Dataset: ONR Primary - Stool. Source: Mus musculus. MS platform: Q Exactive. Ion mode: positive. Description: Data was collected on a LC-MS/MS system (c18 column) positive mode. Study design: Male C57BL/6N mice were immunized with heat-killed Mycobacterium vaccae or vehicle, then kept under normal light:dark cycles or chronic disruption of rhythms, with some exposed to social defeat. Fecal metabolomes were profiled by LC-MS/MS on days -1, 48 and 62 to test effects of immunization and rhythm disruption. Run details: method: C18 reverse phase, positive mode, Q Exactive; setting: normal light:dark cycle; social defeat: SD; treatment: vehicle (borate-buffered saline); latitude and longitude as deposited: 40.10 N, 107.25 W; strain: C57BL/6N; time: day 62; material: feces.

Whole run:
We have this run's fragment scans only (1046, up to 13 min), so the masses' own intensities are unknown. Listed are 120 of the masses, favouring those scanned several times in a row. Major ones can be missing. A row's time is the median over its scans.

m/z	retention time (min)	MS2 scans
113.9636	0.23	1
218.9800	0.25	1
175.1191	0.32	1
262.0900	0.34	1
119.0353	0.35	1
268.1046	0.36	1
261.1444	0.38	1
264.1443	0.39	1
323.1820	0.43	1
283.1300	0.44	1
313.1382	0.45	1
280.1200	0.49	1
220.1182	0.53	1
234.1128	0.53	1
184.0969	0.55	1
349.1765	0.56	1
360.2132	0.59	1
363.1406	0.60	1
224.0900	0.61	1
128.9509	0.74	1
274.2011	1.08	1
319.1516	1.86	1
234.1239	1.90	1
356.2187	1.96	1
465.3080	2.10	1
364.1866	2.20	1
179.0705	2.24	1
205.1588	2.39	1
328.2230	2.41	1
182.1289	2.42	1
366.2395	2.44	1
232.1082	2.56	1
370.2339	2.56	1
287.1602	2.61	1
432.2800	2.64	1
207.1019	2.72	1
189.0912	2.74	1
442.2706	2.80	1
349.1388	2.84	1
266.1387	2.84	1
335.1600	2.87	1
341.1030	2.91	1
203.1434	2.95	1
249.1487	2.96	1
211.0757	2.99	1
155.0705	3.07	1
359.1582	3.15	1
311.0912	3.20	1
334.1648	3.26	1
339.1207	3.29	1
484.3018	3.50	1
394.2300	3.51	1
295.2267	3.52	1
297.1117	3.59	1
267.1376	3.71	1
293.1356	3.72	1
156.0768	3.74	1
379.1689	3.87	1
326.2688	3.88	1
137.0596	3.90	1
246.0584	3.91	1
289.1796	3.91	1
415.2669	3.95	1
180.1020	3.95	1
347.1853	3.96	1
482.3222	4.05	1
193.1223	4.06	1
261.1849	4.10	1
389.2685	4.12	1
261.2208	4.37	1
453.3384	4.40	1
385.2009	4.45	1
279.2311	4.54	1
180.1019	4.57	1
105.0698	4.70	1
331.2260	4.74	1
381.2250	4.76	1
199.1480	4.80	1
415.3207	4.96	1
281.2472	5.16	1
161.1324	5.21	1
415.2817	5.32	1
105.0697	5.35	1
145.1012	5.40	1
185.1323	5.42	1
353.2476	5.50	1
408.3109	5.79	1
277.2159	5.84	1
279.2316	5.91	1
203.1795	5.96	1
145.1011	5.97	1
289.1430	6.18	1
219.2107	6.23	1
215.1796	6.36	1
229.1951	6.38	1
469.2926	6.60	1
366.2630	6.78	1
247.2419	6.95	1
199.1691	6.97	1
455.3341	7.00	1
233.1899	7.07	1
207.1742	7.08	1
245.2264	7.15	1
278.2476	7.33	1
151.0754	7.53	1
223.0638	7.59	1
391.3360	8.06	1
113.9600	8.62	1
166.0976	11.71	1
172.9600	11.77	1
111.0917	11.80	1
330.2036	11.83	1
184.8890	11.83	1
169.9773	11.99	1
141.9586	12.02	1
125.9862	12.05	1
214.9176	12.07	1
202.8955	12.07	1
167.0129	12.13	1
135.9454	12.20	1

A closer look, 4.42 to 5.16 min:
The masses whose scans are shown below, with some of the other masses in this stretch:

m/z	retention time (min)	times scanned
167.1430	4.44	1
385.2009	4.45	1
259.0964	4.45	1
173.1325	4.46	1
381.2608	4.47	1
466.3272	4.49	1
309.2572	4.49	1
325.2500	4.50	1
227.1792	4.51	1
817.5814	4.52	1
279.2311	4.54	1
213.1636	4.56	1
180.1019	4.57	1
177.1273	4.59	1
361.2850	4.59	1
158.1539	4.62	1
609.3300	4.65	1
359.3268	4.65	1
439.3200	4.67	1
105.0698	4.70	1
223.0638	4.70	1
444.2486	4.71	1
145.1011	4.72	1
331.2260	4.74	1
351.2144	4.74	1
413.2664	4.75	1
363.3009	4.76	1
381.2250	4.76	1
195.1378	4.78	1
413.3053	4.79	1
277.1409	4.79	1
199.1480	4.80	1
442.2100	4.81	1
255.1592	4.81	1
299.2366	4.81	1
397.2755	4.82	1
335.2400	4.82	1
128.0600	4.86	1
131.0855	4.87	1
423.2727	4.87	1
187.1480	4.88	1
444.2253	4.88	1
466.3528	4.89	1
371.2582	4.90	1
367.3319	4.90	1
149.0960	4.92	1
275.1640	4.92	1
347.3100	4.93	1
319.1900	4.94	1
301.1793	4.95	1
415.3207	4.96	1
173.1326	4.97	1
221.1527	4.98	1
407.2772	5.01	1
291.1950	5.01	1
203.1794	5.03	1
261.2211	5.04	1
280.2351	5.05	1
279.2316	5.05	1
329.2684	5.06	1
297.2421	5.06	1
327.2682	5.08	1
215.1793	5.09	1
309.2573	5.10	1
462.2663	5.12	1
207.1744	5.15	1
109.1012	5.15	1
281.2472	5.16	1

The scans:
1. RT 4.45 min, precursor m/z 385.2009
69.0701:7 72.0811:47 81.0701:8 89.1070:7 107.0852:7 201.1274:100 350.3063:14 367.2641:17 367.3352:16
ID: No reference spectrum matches. Formula: undetermined. By mass alone: 107.0852 C8H11+, 89.1070 C4H13N2+, 81.0701 C6H9+, 72.0811 C4H10N+, 69.0701 C5H9+.

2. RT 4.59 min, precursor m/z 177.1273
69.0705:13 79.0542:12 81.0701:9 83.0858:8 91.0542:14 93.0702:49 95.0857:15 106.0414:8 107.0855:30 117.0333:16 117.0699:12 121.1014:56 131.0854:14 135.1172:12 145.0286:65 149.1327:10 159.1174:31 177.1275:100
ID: Ion formula C12H17O+; adduct and structure open. Confidence 1.00.
Peak formulas, by exact mass: m/z 177.1275 precursor; m/z 159.1174 C12H15+; m/z 149.1327 C11H17+; m/z 135.1172 C10H15+; m/z 131.0854 C10H11+; m/z 121.1014 C9H13+; m/z 117.0699 C9H9+; m/z 107.0855 C8H11+; m/z 106.0414 C7H6O+•; m/z 95.0857 C7H11+; m/z 93.0702 C7H9+; m/z 91.0542 C7H7+; m/z 83.0858 C6H11+; m/z 81.0701 C6H9+; m/z 79.0542 C6H7+; m/z 69.0705 C5H9+

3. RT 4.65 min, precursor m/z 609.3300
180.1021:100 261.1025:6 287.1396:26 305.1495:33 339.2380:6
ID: Tentative composition C33H45N4O7+. Confidence 0.76. Class: Tetrapyrroles and derivatives. A better scan would help confirm this.
Peak formulas, by exact mass: m/z 339.2380 C16H35O7+; m/z 305.1495 C16H21N2O4+; m/z 287.1396 C16H19N2O3+; m/z 261.1025 C17H13N2O+; m/z 180.1021 C10H14NO2+

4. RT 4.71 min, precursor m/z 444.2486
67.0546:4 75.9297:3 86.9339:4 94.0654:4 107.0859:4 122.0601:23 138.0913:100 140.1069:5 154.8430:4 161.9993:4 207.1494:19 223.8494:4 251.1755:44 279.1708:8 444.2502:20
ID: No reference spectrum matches. Tentative formulas, best first: C24H34N3O5+, score 0.65. The first would be C24H33N3O5 as [M+H]+. Assuming C24H34N3O5+: assigned product ions: 279.1708 C15H23N2O3+, 251.1755 C14H23N2O2+, 207.1494 C12H19N2O+, 140.1069 C8H14NO+, 138.0913 C8H12NO+, 122.0601 C7H8NO+, 107.0859 C8H11+.

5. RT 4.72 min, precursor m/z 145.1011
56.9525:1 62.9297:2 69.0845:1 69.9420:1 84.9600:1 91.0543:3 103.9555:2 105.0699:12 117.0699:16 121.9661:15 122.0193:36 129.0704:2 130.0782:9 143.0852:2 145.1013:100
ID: Ion formula C11H13+; adduct and structure open. A better scan would help confirm this.

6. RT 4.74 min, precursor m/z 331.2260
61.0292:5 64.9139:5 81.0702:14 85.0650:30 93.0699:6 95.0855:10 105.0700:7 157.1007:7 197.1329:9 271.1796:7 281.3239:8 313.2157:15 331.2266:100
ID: Ion formula C21H31O3+; adduct and structure open. Confidence 1.00.
Peak formulas, by exact mass: m/z 331.2266 precursor; m/z 313.2157 C21H29O2+; m/z 197.1329 C15H17+; m/z 157.1007 C12H13+; m/z 105.0700 C8H9+; m/z 95.0855 C7H11+; m/z 93.0699 C7H9+; m/z 85.0650 C5H9O+; m/z 81.0702 C6H9+; m/z 61.0292 C2H5O2+

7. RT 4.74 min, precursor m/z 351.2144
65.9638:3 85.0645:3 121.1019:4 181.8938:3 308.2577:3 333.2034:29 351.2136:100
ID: Tentative composition C18H32NaO5+. Confidence 0.67.
Peak formulas, by exact mass: m/z 351.2136 precursor; m/z 333.2034 C18H30NaO4+; m/z 121.1019 C9H13+; m/z 85.0645 C5H9O+

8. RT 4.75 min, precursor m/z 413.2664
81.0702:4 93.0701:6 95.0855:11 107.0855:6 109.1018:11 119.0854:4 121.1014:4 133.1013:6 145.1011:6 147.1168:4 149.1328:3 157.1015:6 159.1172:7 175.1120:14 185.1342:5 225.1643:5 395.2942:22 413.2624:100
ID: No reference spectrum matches. Formula: undetermined. By mass alone: 159.1172 C12H15+, 157.1015 C12H13+, 149.1328 C11H17+, 147.1168 C11H15+, 145.1011 C11H13+, 133.1013 C10H13+, 121.1014 C9H13+, 119.0854 C9H11+, 109.1018 C8H13+, 107.0855 C8H11+, 95.0855 C7H11+, 93.0701 C7H9+, 81.0702 C6H9+.

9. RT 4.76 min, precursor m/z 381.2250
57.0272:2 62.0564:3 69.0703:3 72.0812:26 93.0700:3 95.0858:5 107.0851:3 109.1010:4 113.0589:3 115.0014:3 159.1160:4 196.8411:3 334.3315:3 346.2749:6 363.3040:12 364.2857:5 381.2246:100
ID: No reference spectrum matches. Formula: undetermined. By mass alone: 109.1010 C8H13+, 107.0851 C8H11+, 95.0858 C7H11+, 93.0700 C7H9+, 72.0812 C4H10N+, 69.0703 C5H9+.

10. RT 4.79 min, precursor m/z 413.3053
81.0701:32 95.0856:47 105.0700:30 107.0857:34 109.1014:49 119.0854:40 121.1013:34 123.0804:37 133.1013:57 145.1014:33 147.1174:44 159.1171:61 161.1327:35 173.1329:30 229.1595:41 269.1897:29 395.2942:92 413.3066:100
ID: Ion formula C27H41O3+; adduct and structure open. Confidence 1.00.
Peak formulas, by exact mass: m/z 413.3066 precursor; m/z 395.2942 C27H39O2+; m/z 269.1897 C19H25O+; m/z 229.1595 C16H21O+; m/z 173.1329 C13H17+; m/z 161.1327 C12H17+; m/z 159.1171 C12H15+; m/z 147.1174 C11H15+; m/z 145.1014 C11H13+; m/z 133.1013 C10H13+; m/z 123.0804 C8H11O+; m/z 121.1013 C9H13+; m/z 119.0854 C9H11+; m/z 109.1014 C8H13+; m/z 107.0857 C8H11+; m/z 105.0700 C8H9+; m/z 95.0856 C7H11+; m/z 81.0701 C6H9+

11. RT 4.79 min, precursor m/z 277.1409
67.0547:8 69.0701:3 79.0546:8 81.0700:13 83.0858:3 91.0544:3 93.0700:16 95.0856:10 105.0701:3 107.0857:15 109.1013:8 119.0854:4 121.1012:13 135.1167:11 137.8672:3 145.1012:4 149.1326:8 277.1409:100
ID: Likely formula C14H22O4 ([M+Na]+, ion C14H22NaO4+). Confidence 0.89.
Peak formulas, by exact mass: m/z 277.1409 precursor; m/z 149.1326 C11H17+; m/z 145.1012 C11H13+; m/z 135.1167 C10H15+; m/z 121.1012 C9H13+; m/z 119.0854 C9H11+; m/z 109.1013 C8H13+; m/z 107.0857 C8H11+; m/z 105.0701 C8H9+; m/z 95.0856 C7H11+; m/z 93.0700 C7H9+; m/z 91.0544 C7H7+; m/z 83.0858 C6H11+; m/z 81.0700 C6H9+; m/z 79.0546 C6H7+; m/z 69.0701 C5H9+; m/z 67.0547 C5H7+

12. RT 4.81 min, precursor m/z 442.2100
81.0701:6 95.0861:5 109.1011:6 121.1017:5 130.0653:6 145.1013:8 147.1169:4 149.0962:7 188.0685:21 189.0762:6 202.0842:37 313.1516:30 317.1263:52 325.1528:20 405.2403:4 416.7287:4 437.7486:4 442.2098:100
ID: Likely formula C25H29N3O3 ([M+Na]+, ion C25H29N3NaO3+). Confidence 0.74.
Peak formulas, by exact mass: m/z 442.2098 precursor; m/z 325.1528 C17H22N2NaO3+; m/z 317.1263 C18H18N2NaO2+; m/z 313.1516 C16H22N2NaO3+; m/z 202.0842 C10H13NNaO2+; m/z 189.0762 C9H12NNaO2+•; m/z 188.0685 C9H11NNaO2+; m/z 149.0962 C10H13O+; m/z 147.1169 C11H15+; m/z 145.1013 C11H13+; m/z 130.0653 C9H8N+; m/z 121.1017 C9H13+; m/z 109.1011 C8H13+; m/z 95.0861 C7H11+; m/z 81.0701 C6H9+

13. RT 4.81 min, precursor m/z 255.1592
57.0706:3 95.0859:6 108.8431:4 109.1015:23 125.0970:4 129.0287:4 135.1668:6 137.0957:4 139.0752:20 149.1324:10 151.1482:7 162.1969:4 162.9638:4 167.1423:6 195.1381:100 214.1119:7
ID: Elutes with scan 11, and the two masses fit one molecule, C14H22O4, as [M+Na]+ there and [M+H]+ here. That would make the ion C14H23O4+.
Peak formulas, by exact mass: m/z 195.1381 C12H19O2+; m/z 167.1423 C11H19O+; m/z 151.1482 C11H19+; m/z 149.1324 C11H17+; m/z 139.0752 C8H11O2+; m/z 137.0957 C9H13O+; m/z 125.0970 C8H13O+; m/z 109.1015 C8H13+; m/z 95.0859 C7H11+

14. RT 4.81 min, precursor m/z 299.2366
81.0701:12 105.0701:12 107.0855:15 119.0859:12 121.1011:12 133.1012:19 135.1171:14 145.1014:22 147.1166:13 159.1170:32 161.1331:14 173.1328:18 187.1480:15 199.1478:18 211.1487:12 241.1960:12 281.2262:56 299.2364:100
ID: Ion formula C21H31O+; adduct and structure open. Confidence 1.00.
Peak formulas, by exact mass: m/z 299.2364 precursor; m/z 281.2262 C21H29+; m/z 241.1960 C18H25+; m/z 211.1487 C16H19+; m/z 199.1478 C15H19+; m/z 187.1480 C14H19+; m/z 173.1328 C13H17+; m/z 161.1331 C12H17+; m/z 159.1170 C12H15+; m/z 147.1166 C11H15+; m/z 145.1014 C11H13+; m/z 135.1171 C10H15+; m/z 133.1012 C10H13+; m/z 121.1011 C9H13+; m/z 119.0859 C9H11+; m/z 107.0855 C8H11+; m/z 105.0701 C8H9+; m/z 81.0701 C6H9+
Ranked candidates for C21H32O2 [M+H-H2O]+: 5beta-pregnan-3,20-dione, CC(=O)C1CCC2C3CCC4CC(=O)CCC4(C)C3CCC12C, p=0.22; CC(=O)C1CCC2C3CC=C4CCCCC4(C)C3C(O)CC12C, p=0.07; CC(=O)C1CCC2C3CCC4CC=CCC4(C)C3CC(O)C12C (in silico), p=0.03; something else, p=0.68

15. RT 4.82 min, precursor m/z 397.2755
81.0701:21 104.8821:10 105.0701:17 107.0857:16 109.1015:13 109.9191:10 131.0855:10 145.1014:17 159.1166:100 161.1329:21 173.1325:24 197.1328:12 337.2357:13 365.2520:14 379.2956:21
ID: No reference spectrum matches. Tentative formulas, best first: C23H41O3S+, score 0.26. By mass alone: 173.1325 C13H17+, 161.1329 C12H17+, 159.1166 C12H15+, 145.1014 C11H13+, 131.0855 C10H11+, 109.1015 C8H13+, 107.0857 C8H11+, 105.0701 C8H9+, 81.0701 C6H9+.

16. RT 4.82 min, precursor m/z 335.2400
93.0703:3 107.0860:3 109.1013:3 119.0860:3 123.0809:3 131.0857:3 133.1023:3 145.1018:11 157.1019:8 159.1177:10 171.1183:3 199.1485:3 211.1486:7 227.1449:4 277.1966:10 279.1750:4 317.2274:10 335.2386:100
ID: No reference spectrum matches. Formula: undetermined. By mass alone: 159.1177 C12H15+, 145.1018 C11H13+, 131.0857 C10H11+, 123.0809 C8H11O+, 119.0860 C9H11+, 109.1013 C8H13+, 107.0860 C8H11+, 93.0703 C7H9+.

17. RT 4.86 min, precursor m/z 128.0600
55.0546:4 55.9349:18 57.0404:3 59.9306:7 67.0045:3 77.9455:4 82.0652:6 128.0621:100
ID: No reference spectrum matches. Formula: undetermined. By mass alone: 82.0652 C5H8N+, 55.0546 C4H7+.

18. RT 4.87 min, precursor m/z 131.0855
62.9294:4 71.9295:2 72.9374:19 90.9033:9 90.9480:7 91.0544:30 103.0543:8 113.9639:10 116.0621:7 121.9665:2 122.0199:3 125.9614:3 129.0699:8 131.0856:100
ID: Tentative composition C10H11+.

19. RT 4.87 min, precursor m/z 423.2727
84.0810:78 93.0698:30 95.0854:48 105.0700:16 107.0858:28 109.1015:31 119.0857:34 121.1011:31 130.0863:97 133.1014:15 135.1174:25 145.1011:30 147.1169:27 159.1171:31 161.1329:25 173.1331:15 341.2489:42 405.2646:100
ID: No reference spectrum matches. Formula: undetermined. By mass alone: 173.1331 C13H17+, 161.1329 C12H17+, 159.1171 C12H15+, 147.1169 C11H15+, 145.1011 C11H13+, 135.1174 C10H15+, 133.1014 C10H13+, 130.0863 C6H12NO2+, 121.1011 C9H13+, 119.0857 C9H11+, 109.1015 C8H13+, 107.0858 C8H11+, 105.0700 C8H9+, 95.0854 C7H11+, 93.0698 C7H9+, 84.0810 C5H10N+.

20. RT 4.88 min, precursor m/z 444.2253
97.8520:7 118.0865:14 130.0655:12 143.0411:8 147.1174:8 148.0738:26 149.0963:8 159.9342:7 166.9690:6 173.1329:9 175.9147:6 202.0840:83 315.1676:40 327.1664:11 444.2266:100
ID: Tentative composition C25H31N3NaO3+. Confidence 0.89.
Peak formulas, by exact mass: m/z 444.2266 precursor; m/z 315.1676 C16H24N2NaO3+; m/z 202.0840 C10H13NNaO2+; m/z 173.1329 C13H17+; m/z 149.0963 C10H13O+; m/z 148.0738 C7H11NNaO+; m/z 147.1174 C11H15+; m/z 130.0655 C9H8N+; m/z 118.0865 C5H12NO2+

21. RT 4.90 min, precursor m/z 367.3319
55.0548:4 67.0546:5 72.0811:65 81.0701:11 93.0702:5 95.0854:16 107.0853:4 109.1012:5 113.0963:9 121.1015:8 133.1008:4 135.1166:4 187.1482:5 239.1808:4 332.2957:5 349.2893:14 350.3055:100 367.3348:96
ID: Level 3: related to FA 14:1 amide of putrescine, with +C4H6O (+70.0419 Da). Ion C22H43N2O2+, neutral C22H42N2O2. The scaffold is a hypothesis.
Peak formulas, by exact mass: m/z 367.3348 precursor; m/z 350.3055 C22H40NO2+; m/z 135.1166 C10H15+; m/z 121.1015 C9H13+; m/z 109.1012 C8H13+; m/z 107.0853 C8H11+; m/z 95.0854 C7H11+; m/z 93.0702 C7H9+; m/z 81.0701 C6H9+; m/z 72.0811 C4H10N+; m/z 67.0546 C5H7+; m/z 55.0548 C4H7+

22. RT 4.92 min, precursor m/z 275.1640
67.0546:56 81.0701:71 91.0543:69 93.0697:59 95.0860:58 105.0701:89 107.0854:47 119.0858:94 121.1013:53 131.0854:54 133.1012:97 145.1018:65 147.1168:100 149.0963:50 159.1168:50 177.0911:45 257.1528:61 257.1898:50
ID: Ion formula C17H23O3+; adduct and structure open. A better scan would help confirm this. Confidence 0.97.
Peak formulas, by exact mass: m/z 177.0911 C11H13O2+; m/z 159.1168 C12H15+; m/z 149.0963 C10H13O+; m/z 147.1168 C11H15+; m/z 145.1018 C11H13+; m/z 133.1012 C10H13+; m/z 131.0854 C10H11+; m/z 121.1013 C9H13+; m/z 119.0858 C9H11+; m/z 107.0854 C8H11+; m/z 105.0701 C8H9+; m/z 95.0860 C7H11+; m/z 93.0697 C7H9+; m/z 91.0543 C7H7+; m/z 81.0701 C6H9+; m/z 67.0546 C5H7+

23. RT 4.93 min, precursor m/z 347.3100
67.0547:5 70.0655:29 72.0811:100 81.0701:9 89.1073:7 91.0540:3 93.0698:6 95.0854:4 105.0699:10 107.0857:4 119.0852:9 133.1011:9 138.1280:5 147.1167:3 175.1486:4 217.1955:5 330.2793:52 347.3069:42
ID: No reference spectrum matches. Formula: undetermined. By mass alone: 133.1011 C10H13+, 119.0852 C9H11+, 105.0699 C8H9+, 93.0698 C7H9+, 89.1073 C4H13N2+, 81.0701 C6H9+, 72.0811 C4H10N+, 70.0655 C4H8N+.

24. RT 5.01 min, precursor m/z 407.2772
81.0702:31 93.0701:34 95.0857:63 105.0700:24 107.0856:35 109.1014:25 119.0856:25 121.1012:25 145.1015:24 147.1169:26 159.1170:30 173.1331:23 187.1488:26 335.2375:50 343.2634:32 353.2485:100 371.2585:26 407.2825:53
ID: C24H38O5, [M+H]+: 3-alpha-7-beta-12-keto or an isomer (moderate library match). CC(CCC(=O)O)C1CCC2C3C(O)CC4CC(O)CCC4(C)C3CC(=O)C12C The spectrum does not separate it from CC(CCC(=O)O)C1CCC2C3C(=O)C(O)C4CC(O)CCC4(C)C3CCC12C.
Peak formulas, by exact mass: m/z 407.2825 precursor; m/z 371.2585 C24H35O3+; m/z 353.2485 C24H33O2+; m/z 343.2634 C23H35O2+; m/z 335.2375 C24H31O+; m/z 187.1488 C14H19+; m/z 173.1331 C13H17+; m/z 159.1170 C12H15+; m/z 147.1169 C11H15+; m/z 145.1015 C11H13+; m/z 121.1012 C9H13+; m/z 119.0856 C9H11+; m/z 109.1014 C8H13+; m/z 107.0856 C8H11+; m/z 105.0700 C8H9+; m/z 95.0857 C7H11+; m/z 93.0701 C7H9+; m/z 81.0702 C6H9+

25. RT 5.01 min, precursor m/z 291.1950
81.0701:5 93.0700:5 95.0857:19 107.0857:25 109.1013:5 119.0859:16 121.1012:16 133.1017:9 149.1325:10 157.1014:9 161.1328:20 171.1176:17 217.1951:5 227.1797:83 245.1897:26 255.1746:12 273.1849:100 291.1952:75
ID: Level 3: related to the [M+H]+ ion of Haageanolide, C=C1C(=O)OC2C=C(C)CCC=C(C)C(O)CC12, with +C3H6 (+42.0470 Da). Formula C18H26O3, [M+H]+. The scaffold is a hypothesis.
Peak formulas, by exact mass: m/z 291.1952 precursor; m/z 273.1849 C18H25O2+; m/z 255.1746 C18H23O+; m/z 245.1897 C17H25O+; m/z 227.1797 C17H23+; m/z 217.1951 C16H25+; m/z 161.1328 C12H17+; m/z 157.1014 C12H13+; m/z 149.1325 C11H17+; m/z 133.1017 C10H13+; m/z 121.1012 C9H13+; m/z 119.0859 C9H11+; m/z 107.0857 C8H11+; m/z 95.0857 C7H11+; m/z 93.0700 C7H9+; m/z 81.0701 C6H9+

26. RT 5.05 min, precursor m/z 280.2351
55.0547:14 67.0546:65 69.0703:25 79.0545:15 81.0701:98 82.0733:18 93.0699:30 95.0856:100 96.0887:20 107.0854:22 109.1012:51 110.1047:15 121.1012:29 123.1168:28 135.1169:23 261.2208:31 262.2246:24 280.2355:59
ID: Ion formula C18H31O2+; adduct and structure open. The selected precursor is its M+1 isotope peak. Confidence 0.98.

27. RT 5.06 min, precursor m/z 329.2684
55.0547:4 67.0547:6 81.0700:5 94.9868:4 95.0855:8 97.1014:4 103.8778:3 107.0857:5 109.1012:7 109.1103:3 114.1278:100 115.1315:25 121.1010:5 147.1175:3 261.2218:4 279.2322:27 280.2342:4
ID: Ion formula C19H37O4+; adduct and structure open. A better scan would help confirm this. Some main peaks are unassigned, so the spectrum may be mixed.

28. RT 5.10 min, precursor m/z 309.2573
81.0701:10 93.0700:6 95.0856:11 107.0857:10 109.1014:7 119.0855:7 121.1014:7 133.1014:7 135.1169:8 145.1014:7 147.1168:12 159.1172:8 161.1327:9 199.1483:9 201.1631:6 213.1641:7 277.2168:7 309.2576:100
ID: Tentative composition C23H33+. A better scan would help confirm this. Confidence 0.72.
Peak formulas, by exact mass: m/z 309.2576 precursor; m/z 213.1641 C16H21+; m/z 201.1631 C15H21+; m/z 199.1483 C15H19+; m/z 161.1327 C12H17+; m/z 159.1172 C12H15+; m/z 147.1168 C11H15+; m/z 145.1014 C11H13+; m/z 135.1169 C10H15+; m/z 133.1014 C10H13+; m/z 121.1014 C9H13+; m/z 119.0855 C9H11+; m/z 109.1014 C8H13+; m/z 107.0857 C8H11+; m/z 95.0856 C7H11+; m/z 93.0700 C7H9+; m/z 81.0701 C6H9+

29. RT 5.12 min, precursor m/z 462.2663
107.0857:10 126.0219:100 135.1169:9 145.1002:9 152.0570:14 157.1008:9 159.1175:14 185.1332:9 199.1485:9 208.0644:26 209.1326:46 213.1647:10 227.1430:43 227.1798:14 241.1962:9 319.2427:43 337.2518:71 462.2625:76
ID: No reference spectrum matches. Tentative formulas, best first: C26H40NO4S+, score 0.55. Assuming C26H40NO4S+: assigned product ions: 337.2518 C24H33O+, 319.2427 C24H31+, 241.1962 C18H25+, 227.1798 C17H23+, 227.1430 C16H19O+, 213.1647 C16H21+, 209.1326 C16H17+, 208.0644 C7H14NO4S+, 199.1485 C15H19+, 185.1332 C14H17+, 159.1175 C12H15+, 157.1008 C12H13+, 135.1169 C10H15+, 126.0219 C2H8NO3S+, 107.0857 C8H11+.

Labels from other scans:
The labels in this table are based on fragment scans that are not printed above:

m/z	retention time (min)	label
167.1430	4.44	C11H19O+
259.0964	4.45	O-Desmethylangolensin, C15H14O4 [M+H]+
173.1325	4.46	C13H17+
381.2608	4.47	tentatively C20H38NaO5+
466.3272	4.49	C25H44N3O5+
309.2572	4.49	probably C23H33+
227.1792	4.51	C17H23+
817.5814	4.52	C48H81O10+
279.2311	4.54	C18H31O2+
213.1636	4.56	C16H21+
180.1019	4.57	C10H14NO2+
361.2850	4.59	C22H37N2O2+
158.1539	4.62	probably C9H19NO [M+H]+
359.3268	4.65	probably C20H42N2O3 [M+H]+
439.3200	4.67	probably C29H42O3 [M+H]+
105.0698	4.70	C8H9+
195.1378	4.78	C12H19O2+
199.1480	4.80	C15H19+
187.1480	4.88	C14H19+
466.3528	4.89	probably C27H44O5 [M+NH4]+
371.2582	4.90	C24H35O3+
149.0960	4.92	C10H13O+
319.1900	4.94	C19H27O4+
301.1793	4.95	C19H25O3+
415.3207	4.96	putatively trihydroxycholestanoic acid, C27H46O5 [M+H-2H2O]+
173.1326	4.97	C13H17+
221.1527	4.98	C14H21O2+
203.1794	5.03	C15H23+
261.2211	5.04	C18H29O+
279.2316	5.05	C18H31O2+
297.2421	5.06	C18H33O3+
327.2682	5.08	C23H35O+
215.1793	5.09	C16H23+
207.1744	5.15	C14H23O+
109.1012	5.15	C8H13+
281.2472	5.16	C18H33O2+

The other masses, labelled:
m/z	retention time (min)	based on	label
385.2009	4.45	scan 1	unassigned
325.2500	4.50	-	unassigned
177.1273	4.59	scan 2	C12H17O+
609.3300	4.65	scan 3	tentatively C33H45N4O7+
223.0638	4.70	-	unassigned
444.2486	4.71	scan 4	unassigned
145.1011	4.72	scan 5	probably C11H13+
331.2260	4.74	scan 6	C21H31O3+
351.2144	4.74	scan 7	tentatively C18H32NaO5+
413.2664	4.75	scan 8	unassigned
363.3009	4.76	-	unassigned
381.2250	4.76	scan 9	unassigned
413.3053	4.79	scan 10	C27H41O3+
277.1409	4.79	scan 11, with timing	probably [M+Na]+ of the molecule that gives 255.1592 (C14H22O4)
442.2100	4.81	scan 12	probably C25H29N3O3 [M+Na]+
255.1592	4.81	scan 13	probably C14H22O4 [M+H]+
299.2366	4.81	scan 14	C21H31O+
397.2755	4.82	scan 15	unassigned
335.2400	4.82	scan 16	unassigned
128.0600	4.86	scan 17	unassigned
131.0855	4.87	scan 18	tentatively C10H11+
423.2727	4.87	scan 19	unassigned
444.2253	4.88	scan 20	tentatively C25H31N3NaO3+
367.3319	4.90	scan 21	C22H43N2O2+
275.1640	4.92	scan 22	probably C17H23O3+
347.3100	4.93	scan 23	unassigned
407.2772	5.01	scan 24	tentatively 3-alpha-7-beta-12-keto or an isomer, C24H38O5 [M+H]+
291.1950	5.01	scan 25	probably C18H26O3 [M+H]+
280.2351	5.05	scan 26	perhaps an isotope peak of C18H31O2+
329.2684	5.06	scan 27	probably C19H37O4+ (the spectrum may be mixed)
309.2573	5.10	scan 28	tentatively C23H33+
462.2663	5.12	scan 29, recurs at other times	unassigned (perhaps background, or a peak's tail)

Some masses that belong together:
- At 4.81 min, 2 masses probably come from one molecule, C14H22O4: 255.1592 [M+H]+ and 277.1409 [M+Na]+.